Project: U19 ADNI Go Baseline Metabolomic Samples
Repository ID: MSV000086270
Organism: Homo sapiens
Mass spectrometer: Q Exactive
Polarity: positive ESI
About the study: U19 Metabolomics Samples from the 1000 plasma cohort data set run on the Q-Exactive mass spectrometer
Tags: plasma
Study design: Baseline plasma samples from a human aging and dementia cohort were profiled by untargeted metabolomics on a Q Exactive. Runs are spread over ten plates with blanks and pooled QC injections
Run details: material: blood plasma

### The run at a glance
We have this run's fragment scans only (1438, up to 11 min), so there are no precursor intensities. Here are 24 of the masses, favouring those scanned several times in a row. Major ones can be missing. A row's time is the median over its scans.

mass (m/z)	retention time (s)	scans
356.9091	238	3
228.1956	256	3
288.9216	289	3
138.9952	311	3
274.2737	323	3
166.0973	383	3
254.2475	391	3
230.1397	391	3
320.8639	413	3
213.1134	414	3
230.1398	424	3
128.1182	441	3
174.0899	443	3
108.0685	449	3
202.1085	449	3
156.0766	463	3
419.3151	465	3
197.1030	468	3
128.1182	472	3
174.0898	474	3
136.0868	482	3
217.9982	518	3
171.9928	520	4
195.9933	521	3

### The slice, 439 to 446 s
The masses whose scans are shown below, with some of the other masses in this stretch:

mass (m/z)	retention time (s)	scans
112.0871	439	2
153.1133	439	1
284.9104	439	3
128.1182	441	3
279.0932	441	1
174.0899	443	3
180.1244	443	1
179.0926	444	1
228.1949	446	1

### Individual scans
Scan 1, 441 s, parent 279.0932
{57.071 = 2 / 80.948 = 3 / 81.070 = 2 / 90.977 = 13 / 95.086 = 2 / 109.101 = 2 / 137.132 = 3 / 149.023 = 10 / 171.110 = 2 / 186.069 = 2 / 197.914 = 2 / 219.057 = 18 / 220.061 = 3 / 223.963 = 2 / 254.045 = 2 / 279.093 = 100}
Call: Ion formula C18H16OP+; adduct and structure open.

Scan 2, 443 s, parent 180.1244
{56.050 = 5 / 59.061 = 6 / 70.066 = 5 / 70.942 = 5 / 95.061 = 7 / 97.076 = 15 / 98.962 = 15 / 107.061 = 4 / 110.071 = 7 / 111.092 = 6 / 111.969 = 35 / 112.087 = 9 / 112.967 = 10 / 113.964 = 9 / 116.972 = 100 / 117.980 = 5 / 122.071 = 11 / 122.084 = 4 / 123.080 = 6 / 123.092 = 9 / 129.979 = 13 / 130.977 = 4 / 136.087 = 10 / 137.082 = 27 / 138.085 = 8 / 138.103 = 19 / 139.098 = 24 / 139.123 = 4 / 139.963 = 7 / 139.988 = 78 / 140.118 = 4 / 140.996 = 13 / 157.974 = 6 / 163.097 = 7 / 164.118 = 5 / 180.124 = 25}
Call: Ion formula probably C8H14N5+. This ion alone may not settle the call. Some main peaks are unassigned, so the spectrum may be mixed.

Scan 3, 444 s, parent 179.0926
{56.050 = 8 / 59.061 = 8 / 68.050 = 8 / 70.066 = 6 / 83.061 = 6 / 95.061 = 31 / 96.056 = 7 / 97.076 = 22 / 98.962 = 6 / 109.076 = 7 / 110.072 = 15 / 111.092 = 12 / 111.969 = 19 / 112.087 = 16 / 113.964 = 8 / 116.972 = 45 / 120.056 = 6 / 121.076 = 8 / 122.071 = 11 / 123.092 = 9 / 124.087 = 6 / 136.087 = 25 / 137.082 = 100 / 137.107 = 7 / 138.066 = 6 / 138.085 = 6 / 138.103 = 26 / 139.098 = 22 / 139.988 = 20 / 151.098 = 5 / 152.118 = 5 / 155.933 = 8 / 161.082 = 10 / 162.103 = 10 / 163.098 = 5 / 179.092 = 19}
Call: Ion C8H11N4O+, likely [M+H]+ of C8H10N4O; structure open.
Assigned peaks:
- m/z 179.092 C8H11N4O+ (precursor)
- m/z 161.082 C8H9N4+
- m/z 151.098 C7H11N4+
- m/z 138.066 C6H8N3O+
- m/z 137.082 C6H9N4+
- m/z 136.087 C7H10N3+
- m/z 124.087 C6H10N3+
- m/z 123.092 C7H11N2+
- m/z 122.071 C6H8N3+
- m/z 121.076 C7H9N2+
- m/z 120.056 C6H6N3+
- m/z 112.087 C5H10N3+
- m/z 111.092 C6H11N2+
- m/z 110.072 C5H8N3+
- m/z 109.076 C6H9N2+
- m/z 97.076 C5H9N2+
- m/z 96.056 C4H6N3+
- m/z 95.061 C5H7N2+
- m/z 83.061 C4H7N2+
- m/z 70.066 C4H8N+
- m/z 68.050 C4H6N+
- m/z 59.061 C2H7N2+
- m/z 56.050 C3H6N+

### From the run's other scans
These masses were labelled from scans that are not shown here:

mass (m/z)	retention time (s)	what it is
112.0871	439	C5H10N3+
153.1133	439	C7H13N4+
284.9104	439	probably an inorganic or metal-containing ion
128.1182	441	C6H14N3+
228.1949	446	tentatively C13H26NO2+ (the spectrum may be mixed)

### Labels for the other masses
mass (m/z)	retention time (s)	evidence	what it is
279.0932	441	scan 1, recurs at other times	probably C18H16OP+ (perhaps background, or a peak's tail)
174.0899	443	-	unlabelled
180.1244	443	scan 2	tentatively C8H14N5+ (the spectrum may be mixed)
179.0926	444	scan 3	probably C8H10N4O [M+H]+